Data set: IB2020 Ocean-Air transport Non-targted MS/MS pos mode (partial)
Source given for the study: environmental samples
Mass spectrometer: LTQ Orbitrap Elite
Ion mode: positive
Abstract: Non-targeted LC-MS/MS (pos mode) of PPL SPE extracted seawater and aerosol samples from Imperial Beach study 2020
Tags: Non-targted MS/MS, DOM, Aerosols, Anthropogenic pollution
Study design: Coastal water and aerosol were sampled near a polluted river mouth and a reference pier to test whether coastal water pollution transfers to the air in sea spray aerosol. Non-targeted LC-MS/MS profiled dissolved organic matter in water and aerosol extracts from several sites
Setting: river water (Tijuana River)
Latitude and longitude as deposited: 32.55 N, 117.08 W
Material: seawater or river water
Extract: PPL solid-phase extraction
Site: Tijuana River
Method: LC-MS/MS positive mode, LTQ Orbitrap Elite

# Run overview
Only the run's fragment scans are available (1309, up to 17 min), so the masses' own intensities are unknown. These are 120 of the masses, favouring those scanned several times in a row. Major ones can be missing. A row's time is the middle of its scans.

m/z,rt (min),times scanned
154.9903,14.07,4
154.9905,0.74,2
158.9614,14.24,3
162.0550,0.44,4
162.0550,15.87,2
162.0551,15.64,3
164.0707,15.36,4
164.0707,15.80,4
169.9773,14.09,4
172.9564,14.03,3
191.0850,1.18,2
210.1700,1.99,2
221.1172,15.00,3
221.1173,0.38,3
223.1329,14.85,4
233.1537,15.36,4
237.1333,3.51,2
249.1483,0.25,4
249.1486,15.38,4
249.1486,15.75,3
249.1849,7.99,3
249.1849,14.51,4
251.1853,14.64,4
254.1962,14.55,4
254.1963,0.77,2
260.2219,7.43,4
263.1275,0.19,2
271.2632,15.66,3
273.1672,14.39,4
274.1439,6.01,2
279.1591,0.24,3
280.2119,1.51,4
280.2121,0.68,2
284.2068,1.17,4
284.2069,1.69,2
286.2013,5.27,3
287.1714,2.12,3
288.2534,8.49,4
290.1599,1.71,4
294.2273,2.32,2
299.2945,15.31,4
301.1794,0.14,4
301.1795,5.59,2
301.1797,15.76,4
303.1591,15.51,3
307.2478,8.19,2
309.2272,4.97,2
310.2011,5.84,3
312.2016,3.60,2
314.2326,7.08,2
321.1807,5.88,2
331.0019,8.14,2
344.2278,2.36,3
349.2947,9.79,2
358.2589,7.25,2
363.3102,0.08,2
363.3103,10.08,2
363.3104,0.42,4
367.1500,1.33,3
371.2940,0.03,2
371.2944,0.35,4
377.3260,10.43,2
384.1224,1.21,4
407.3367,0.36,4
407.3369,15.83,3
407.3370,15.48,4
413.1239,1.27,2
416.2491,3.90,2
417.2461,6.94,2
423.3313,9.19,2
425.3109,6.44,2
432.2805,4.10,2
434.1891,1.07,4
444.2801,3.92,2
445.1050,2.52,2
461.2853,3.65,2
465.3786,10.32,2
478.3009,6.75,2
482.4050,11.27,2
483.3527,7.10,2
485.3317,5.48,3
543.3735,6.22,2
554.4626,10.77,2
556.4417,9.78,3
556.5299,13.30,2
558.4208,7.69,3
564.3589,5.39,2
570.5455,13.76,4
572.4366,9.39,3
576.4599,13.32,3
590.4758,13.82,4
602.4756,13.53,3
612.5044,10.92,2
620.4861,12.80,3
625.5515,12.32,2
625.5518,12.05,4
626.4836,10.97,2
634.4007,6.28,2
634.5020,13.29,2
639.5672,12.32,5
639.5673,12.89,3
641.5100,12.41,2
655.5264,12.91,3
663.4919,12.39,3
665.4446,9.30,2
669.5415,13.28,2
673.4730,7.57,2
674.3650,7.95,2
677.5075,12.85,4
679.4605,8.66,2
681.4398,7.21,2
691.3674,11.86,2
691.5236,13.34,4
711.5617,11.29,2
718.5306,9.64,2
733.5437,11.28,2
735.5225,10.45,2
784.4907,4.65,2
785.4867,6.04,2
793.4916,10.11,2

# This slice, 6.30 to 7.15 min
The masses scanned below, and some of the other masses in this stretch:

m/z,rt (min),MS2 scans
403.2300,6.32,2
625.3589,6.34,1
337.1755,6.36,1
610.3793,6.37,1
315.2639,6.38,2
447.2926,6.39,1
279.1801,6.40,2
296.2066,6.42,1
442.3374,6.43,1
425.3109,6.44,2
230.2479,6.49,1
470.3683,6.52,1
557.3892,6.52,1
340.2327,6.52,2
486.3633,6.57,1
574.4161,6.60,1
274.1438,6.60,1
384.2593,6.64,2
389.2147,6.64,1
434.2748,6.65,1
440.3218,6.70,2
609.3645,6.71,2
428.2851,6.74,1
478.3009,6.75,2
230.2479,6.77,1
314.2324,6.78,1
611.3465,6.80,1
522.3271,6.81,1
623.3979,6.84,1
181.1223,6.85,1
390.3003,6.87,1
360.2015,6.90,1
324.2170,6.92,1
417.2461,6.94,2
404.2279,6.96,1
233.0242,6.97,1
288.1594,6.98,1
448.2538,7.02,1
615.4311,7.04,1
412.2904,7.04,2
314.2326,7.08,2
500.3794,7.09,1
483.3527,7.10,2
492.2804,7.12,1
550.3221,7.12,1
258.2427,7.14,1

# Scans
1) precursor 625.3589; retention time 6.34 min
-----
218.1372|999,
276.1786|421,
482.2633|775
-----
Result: Ion C34H49N4O7+, likely [M+H]+ of C34H48N4O7; structure open. Class: Tetrapyrroles and derivatives. A better scan would help confirm this.
Peak formulas, by exact mass: 218.1372 = C10H20NO4+ | 276.1786 = C13H26NO5+ | 482.2633 = C27H36N3O5+

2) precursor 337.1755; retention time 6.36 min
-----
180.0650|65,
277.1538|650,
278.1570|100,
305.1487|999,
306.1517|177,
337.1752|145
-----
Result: Best ion formula, uncertain: C17H25N2O5+.
Peak formulas, by exact mass: 180.0650 = C9H10NO3+ | 277.1538 = C15H21N2O3+ loss of C2H4O2 | 305.1487 = C16H21N2O4+ loss of CH4O | 337.1752 = C17H25N2O5+ (precursor)

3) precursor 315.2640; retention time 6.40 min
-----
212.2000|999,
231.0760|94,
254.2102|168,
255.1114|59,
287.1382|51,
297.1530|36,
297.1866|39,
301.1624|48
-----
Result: Candidate ion formulas, none certain: C17H35N2O3+ 0.18.

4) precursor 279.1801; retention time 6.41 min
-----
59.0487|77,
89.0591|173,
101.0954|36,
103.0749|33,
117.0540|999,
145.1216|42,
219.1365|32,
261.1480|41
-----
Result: Tentatively methyl 2-[2-[2-(2-butoxyethoxy)ethoxy]ethoxy]acetate, CCCCOCCOCCOCCOCC(=O)OC (C13H26O6, [M+H]+).
Peak formulas, by exact mass: 59.0487 = C3H7O+ | 89.0591 = C4H9O2+ | 117.0540 = C5H9O3+ | 145.1216 = C8H17O2+
Possible structures for C13H26O6 [M+H]+ (probability): 52% methyl 2-[2-[2-(2-butoxyethoxy)ethoxy]ethoxy]acetate, CCCCOCCOCCOCCOCC(=O)OC | 3% CCCCOCCOCCOCCOC(=O)COC (in silico) | 45% none of these

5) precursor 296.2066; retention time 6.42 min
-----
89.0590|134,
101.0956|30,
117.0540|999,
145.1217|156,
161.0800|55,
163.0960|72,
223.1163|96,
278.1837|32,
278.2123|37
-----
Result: Comes out with scan 4, and the two masses fit one molecule, C13H26O6, as [M+H]+ there and [M+NH4]+ here. Tentatively methyl 2-[2-[2-(2-butoxyethoxy)ethoxy]ethoxy]acetate, CCCCOCCOCCOCCOCC(=O)OC (C13H26O6, [M+NH4]+).
Peak formulas, by exact mass: 89.0590 = C4H9O2+ | 117.0540 = C5H9O3+ | 145.1217 = C8H17O2+ | 161.0800 = C7H13O4+ | 163.0960 = C7H15O4+ | 223.1163 = C9H19O6+ loss of C4H11N
Possible structures for C13H26O6 [M+NH4]+ (probability): 64% methyl 2-[2-[2-(2-butoxyethoxy)ethoxy]ethoxy]acetate, CCCCOCCOCCOCCOCC(=O)OC | 36% none of these

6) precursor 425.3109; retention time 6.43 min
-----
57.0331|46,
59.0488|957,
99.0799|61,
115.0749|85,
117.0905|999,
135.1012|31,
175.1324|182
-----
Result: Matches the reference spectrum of PPG (7). Formula C21H44O8, ion [M+H]+, structure CC(O)COC(C)COC(C)COC(C)COC(C)COC(C)COC(C)CO.
Peak formulas, by exact mass: 57.0331 = C3H5O+ | 59.0488 = C3H7O+ | 99.0799 = C6H11O+ | 115.0749 = C6H11O2+ | 117.0905 = C6H13O2+ | 175.1324 = C9H19O3+

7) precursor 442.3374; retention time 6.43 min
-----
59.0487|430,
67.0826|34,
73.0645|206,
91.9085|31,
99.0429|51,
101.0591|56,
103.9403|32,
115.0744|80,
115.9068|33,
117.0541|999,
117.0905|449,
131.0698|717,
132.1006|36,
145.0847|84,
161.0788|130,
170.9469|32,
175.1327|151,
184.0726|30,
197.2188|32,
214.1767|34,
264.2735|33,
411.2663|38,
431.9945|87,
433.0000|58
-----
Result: Elutes with scan 6, and together they fit one molecule, C21H44O8, as [M+H]+ there and [M+NH4]+ here. Tentatively PPG (7), CC(O)COC(C)COC(C)COC(C)COC(C)COC(C)COC(C)CO (C21H44O8, [M+NH4]+).
Peak formulas, by exact mass: 59.0487 = C3H7O+ | 73.0645 = C4H9O+ | 99.0429 = C5H7O2+ | 101.0591 = C5H9O2+ | 115.0744 = C6H11O2+ | 117.0541 = C5H9O3+ | 117.0905 = C6H13O2+ | 131.0698 = C6H11O3+ | 145.0847 = C7H13O3+ | 175.1327 = C9H19O3+
Possible structures for C21H44O8 [M+NH4]+ (probability): 64% PPG (7), CC(O)COC(C)COC(C)COC(C)COC(C)COC(C)COC(C)CO | 36% none of these

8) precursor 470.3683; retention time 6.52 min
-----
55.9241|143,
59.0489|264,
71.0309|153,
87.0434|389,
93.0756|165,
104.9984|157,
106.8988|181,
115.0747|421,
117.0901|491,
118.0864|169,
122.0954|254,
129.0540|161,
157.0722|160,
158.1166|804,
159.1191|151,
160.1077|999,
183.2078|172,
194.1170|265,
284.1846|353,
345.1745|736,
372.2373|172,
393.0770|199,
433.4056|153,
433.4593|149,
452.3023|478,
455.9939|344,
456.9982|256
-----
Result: The ion is C23H52NO8+. A better scan would help confirm this.

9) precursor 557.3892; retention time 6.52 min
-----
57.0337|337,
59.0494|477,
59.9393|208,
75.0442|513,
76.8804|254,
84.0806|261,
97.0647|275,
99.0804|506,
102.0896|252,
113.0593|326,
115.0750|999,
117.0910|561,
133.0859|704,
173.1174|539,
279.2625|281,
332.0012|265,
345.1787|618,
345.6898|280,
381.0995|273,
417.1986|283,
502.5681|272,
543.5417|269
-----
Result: By mass alone: 115.0750 C6H11O2+, 113.0593 C6H9O2+, 99.0804 C6H11O+, 97.0647 C6H9O+, 84.0806 C5H10N+, 75.0442 C3H7O2+. Commonly read as 84.0806 (lysine or pipecolate immonium), though other structures fit.

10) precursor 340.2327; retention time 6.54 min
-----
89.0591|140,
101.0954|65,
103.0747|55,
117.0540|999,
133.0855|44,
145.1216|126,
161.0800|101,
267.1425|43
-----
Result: Likely CCCCOCCOCCOCCOCCOCC(=O)OC (C15H30O7, [M+NH4]+). Class: Carboxylic acids and derivatives.
Peak formulas, by exact mass: 89.0591 = C4H9O2+ | 101.0954 = C6H13O+ (piece *CCOCCCC) | 103.0747 = C5H11O2+ | 117.0540 = C5H9O3+ (piece *CCOCC(=O)OC) | 133.0855 = C6H13O3+ | 145.1216 = C8H17O2+ (piece *CCOCCOCCCC) | 161.0800 = C7H13O4+ (piece *CCOCCOCC(=O)OC) | 267.1425 = C11H23O7+ (piece *OCCOCCOCCOCCOCC(=O)OC)
Possible structures for C15H30O7 [M+NH4]+ (probability): 73% CCCCOCCOCCOCCOCCOCC(=O)OC | 27% none of these

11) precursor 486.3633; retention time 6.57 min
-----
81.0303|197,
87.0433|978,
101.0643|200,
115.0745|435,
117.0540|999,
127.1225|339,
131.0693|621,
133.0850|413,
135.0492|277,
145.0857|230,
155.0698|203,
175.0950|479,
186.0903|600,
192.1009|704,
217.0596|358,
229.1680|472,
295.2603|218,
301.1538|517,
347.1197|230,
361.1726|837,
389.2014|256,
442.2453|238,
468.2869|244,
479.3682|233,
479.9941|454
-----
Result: The ion is C23H52NO9+. Class: Organooxygen compounds. A better scan would help confirm this.
Peak formulas, by exact mass: 87.0433 = C4H7O2+ | 115.0745 = C6H11O2+ | 117.0540 = C5H9O3+ | 131.0693 = C6H11O3+ | 133.0850 = C6H13O3+ | 145.0857 = C7H13O3+ | 155.0698 = C8H11O3+ | 175.0950 = C8H15O4+ | 186.0903 = C12H12NO+ | 192.1009 = C11H14NO2+

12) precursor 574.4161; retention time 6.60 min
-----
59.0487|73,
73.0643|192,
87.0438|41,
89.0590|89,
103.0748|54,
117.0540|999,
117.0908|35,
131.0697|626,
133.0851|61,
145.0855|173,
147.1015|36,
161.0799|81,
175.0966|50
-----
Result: Ion C27H60NO11+, likely [M+NH4]+ of C27H56O11; structure open.
Peak formulas, by exact mass: 59.0487 = C3H7O+ | 73.0643 = C4H9O+ | 87.0438 = C4H7O2+ | 89.0590 = C4H9O2+ | 103.0748 = C5H11O2+ | 117.0540 = C5H9O3+ | 131.0697 = C6H11O3+ | 133.0851 = C6H13O3+ | 145.0855 = C7H13O3+ | 161.0799 = C7H13O4+ | 175.0966 = C8H15O4+

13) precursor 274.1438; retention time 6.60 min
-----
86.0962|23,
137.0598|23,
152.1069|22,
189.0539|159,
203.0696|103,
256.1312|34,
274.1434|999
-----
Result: Ion C16H20NO3+, likely [M+H]+ of C16H19NO3; structure open. A better scan would help confirm this.
Peak formulas, by exact mass: 86.0962 = C5H12N+ | 137.0598 = C8H9O2+ | 152.1069 = C9H14NO+ | 189.0539 = C11H9O3+ loss of C5H11N | 203.0696 = C12H11O3+ loss of C4H9N | 256.1312 = C16H18NO2+ loss of H2O | 274.1434 = C16H20NO3+ (precursor)

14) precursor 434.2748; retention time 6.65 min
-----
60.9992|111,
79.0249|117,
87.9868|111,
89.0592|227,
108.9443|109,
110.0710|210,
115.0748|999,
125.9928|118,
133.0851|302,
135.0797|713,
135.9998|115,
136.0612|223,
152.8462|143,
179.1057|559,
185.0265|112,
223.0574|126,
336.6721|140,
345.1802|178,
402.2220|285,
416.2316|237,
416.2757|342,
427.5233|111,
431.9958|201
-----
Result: By mass alone: 136.0612 C5H6N5+, 135.0797 C9H11O+, 133.0851 C6H13O3+, 115.0748 C6H11O2+, 110.0710 C5H8N3+, 89.0592 C4H9O2+. Commonly read as 136.0612 (protonated adenine), 133.0851 (polyethylene glycol unit), 110.0710 (histidine immonium), though other structures fit. Candidate ion formulas, none certain: C21H40NO8+ 0.40.

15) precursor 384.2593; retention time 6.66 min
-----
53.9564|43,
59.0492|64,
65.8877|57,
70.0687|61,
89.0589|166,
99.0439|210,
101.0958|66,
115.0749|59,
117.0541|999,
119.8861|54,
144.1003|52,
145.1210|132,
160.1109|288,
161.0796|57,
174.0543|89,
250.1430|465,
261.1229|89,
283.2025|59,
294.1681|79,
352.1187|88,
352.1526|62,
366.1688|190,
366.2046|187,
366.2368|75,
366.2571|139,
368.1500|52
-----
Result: By mass alone: 160.1109 C11H14N+, 117.0541 C5H9O3+, 115.0749 C6H11O2+, 101.0958 C6H13O+, 99.0439 C5H7O2+, 89.0589 C4H9O2+, 59.0492 C3H7O+. Commonly read as 89.0589 (polyethylene glycol unit), though other structures fit. Candidate ion formulas, none certain: C17H38NO8+ 0.33.

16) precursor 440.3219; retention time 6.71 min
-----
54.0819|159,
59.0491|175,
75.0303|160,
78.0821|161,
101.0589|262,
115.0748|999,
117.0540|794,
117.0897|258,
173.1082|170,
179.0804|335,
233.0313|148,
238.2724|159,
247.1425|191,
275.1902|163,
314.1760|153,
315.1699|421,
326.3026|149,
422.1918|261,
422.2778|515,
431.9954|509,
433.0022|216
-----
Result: The ion is C21H46NO8+. A better scan would help confirm this.

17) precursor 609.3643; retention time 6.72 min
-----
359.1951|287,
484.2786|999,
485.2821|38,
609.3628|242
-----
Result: Best ion formula, uncertain: C34H49N4O6+. Class: Tetrapyrroles and derivatives.
Peak formulas, by exact mass: 359.1951 = C20H27N2O4+ | 484.2786 = C27H38N3O5+ | 609.3628 = C34H49N4O6+ (precursor)

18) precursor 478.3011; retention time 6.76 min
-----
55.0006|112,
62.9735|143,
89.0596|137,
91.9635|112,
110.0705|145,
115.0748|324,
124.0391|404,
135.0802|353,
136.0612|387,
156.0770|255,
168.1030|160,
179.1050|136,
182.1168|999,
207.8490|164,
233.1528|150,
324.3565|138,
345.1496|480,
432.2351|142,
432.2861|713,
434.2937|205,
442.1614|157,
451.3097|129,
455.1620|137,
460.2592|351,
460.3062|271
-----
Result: By mass alone: 136.0612 C5H6N5+, 135.0802 C9H11O+, 124.0391 C6H6NO2+, 115.0748 C6H11O2+, 110.0705 C5H8N3+, 89.0596 C4H9O2+. Commonly read as 136.0612 (protonated adenine), though other structures fit.

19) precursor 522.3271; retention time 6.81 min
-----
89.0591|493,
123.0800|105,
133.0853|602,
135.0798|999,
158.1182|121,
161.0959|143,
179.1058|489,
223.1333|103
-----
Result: Ion C25H48NO10+, likely [M+NH4]+ of C25H44O10; structure open. Class: Phenol ethers.
Peak formulas, by exact mass: 89.0591 = C4H9O2+ | 123.0800 = C8H11O+ | 133.0853 = C6H13O3+ | 135.0798 = C9H11O+ | 161.0959 = C11H13O+ | 179.1058 = C11H15O2+
Possible structures for C25H44O10 [M+NH4]+ (probability): 39% Cc1ccc(OCCOCCOCCOCCOCCOCCOCCOCCOCCO)cc1 | 6% OCCOCCOCCOCCOCCOCCOCCOCCOCCOCc1ccccc1 | 55% none of these

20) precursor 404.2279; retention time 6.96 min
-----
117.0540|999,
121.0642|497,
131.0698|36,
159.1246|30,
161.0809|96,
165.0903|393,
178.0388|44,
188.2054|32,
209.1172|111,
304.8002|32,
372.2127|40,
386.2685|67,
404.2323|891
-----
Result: Tentatively COC(=O)COCCOCCOCCOCCOCCOc1ccccc1 (C19H30O8, [M+NH4]+). Class: Phenol ethers.
Peak formulas, by exact mass: 117.0540 = C5H9O3+ | 121.0642 = C8H9O+ | 161.0809 = C7H13O4+ | 165.0903 = C10H13O2+ | 209.1172 = C12H17O3+
Possible structures for C19H30O8 [M+NH4]+ (probability): 67% COC(=O)COCCOCCOCCOCCOCCOc1ccccc1 | 33% none of these

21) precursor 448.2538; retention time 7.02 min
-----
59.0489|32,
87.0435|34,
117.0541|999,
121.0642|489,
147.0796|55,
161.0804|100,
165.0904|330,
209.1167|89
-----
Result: Likely COC(=O)COCCOCCOCCOCCOCCOCCOc1ccccc1 (C21H34O9, [M+NH4]+). Class: Phenol ethers.
Peak formulas, by exact mass: 117.0541 = C5H9O3+ (piece *CCOCC(=O)OC) | 121.0642 = C8H9O+ (piece *CCOc1ccccc1) | 147.0796 = C10H11O+ | 161.0804 = C7H13O4+ (piece *CCOCCOCC(=O)OC) | 165.0904 = C10H13O2+ (piece *CCOCCOc1ccccc1) | 209.1167 = C12H17O3+ (piece *CCOCCOCCOc1ccccc1)
Possible structures for C21H34O9 [M+NH4]+ (probability): 71% COC(=O)COCCOCCOCCOCCOCCOCCOc1ccccc1 | 29% none of these

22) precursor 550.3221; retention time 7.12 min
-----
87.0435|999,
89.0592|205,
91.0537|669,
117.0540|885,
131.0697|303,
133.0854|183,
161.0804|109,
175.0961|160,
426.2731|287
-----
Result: Tentatively COC(=O)COCCOCCOCCOCCOCCOCCOCCOCCOCc1ccccc1 or a related isomer (C26H44O11, [M+NH4]+).
Peak formulas, by exact mass: 87.0435 = C4H7O2+ | 89.0592 = C4H9O2+ | 91.0537 = C7H7+ | 117.0540 = C5H9O3+ | 131.0697 = C6H11O3+ | 133.0854 = C6H13O3+ | 161.0804 = C7H13O4+ | 175.0961 = C8H15O4+
Possible structures for C26H44O11 [M+NH4]+ (probability): 23% COC(=O)COCCOCCOCCOCCOCCOCCOCCOCCOCc1ccccc1 | 17% O=C(O)CCOCCOCCOCCOCCOCCOCCOCCOCCOCc1ccccc1 | 6% O=C(CCOCCOCCOCCOCCOCCOCCOCCOCCO)OCc1ccccc1 | 3% COC(=O)CCOCCOCCOCCOCCOCCOCCOCCOCOCc1ccccc1 (in silico) | 51% none of these

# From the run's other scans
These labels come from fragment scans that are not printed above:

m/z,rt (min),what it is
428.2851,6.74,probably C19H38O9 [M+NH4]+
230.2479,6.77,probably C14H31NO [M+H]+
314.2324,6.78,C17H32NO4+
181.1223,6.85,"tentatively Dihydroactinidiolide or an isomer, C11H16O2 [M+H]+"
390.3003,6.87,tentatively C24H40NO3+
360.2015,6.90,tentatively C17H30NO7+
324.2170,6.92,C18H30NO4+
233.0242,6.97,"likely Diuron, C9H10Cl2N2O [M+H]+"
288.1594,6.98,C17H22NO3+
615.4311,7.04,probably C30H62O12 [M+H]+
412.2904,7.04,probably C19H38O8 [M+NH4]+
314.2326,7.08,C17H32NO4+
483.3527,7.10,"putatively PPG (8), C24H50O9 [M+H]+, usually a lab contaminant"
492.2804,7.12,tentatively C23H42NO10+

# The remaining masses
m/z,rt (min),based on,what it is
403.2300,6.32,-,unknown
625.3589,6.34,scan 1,probably C34H48N4O7 [M+H]+
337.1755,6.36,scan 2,tentatively C17H25N2O5+
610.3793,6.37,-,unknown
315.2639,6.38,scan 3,unknown
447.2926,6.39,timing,"probably [M+Na]+ of the molecule that gives 425.3109 (putatively PPG (7)), usually a lab contaminant"
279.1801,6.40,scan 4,"tentatively methyl 2-[2-[2-(2-butoxyethoxy)ethoxy]ethoxy]acetate, C13H26O6 [M+H]+, usually a lab contaminant"
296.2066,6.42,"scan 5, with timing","probably [M+NH4]+ of the molecule that gives 279.1801 (C13H26O6), usually a lab contaminant"
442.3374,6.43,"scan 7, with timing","probably [M+NH4]+ of the molecule that gives 425.3109 (putatively PPG (7)), usually a lab contaminant"
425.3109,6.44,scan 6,"putatively PPG (7), C21H44O8 [M+H]+, usually a lab contaminant"
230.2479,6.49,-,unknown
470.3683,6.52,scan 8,probably C23H52NO8+
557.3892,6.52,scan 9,unknown
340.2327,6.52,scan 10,"likely CCCCOCCOCCOCCOCCOCC(=O)OC, C15H30O7 [M+NH4]+, usually a lab contaminant"
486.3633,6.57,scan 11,probably C23H52NO9+
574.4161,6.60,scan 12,probably C27H56O11 [M+NH4]+
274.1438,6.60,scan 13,probably C16H19NO3 [M+H]+
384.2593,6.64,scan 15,unknown
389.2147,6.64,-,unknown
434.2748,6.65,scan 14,unknown
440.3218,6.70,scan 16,probably C21H46NO8+
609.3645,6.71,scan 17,tentatively C34H49N4O6+
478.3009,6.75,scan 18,unknown
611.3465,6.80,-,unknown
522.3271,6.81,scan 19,probably C25H44O10 [M+NH4]+
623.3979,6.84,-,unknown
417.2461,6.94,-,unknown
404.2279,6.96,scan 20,"tentatively COC(=O)COCCOCCOCCOCCOCCOc1ccccc1, C19H30O8 [M+NH4]+, usually a lab contaminant"
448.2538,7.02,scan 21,"likely COC(=O)COCCOCCOCCOCCOCCOCCOc1ccccc1, C21H34O9 [M+NH4]+, usually a lab contaminant"
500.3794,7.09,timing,"probably [M+NH4]+ of the molecule that gives 483.3527 (putatively PPG (8)), usually a lab contaminant"
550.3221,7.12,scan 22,"tentatively COC(=O)COCCOCCOCCOCCOCCOCCOCCOCCOCc1ccccc1 or an isomer, C26H44O11 [M+NH4]+, usually a lab contaminant"
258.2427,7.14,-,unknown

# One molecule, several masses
- At 6.40 min, 2 masses probably come from one molecule, tentatively methyl 2-[2-[2-(2-butoxyethoxy)ethoxy]ethoxy]acetate (C13H26O6), usually a lab contaminant: 279.1801 [M+H]+ and 296.2066 [M+NH4]+.
- At 6.44 min, 3 masses probably come from one molecule, putatively PPG (7) (C21H44O8), usually a lab contaminant: 425.3109 [M+H]+, 447.2926 [M+Na]+ and 442.3374 [M+NH4]+.
- At 7.10 min, 2 masses probably come from one molecule, putatively PPG (8) (C24H50O9), usually a lab contaminant: 483.3527 [M+H]+ and 500.3794 [M+NH4]+.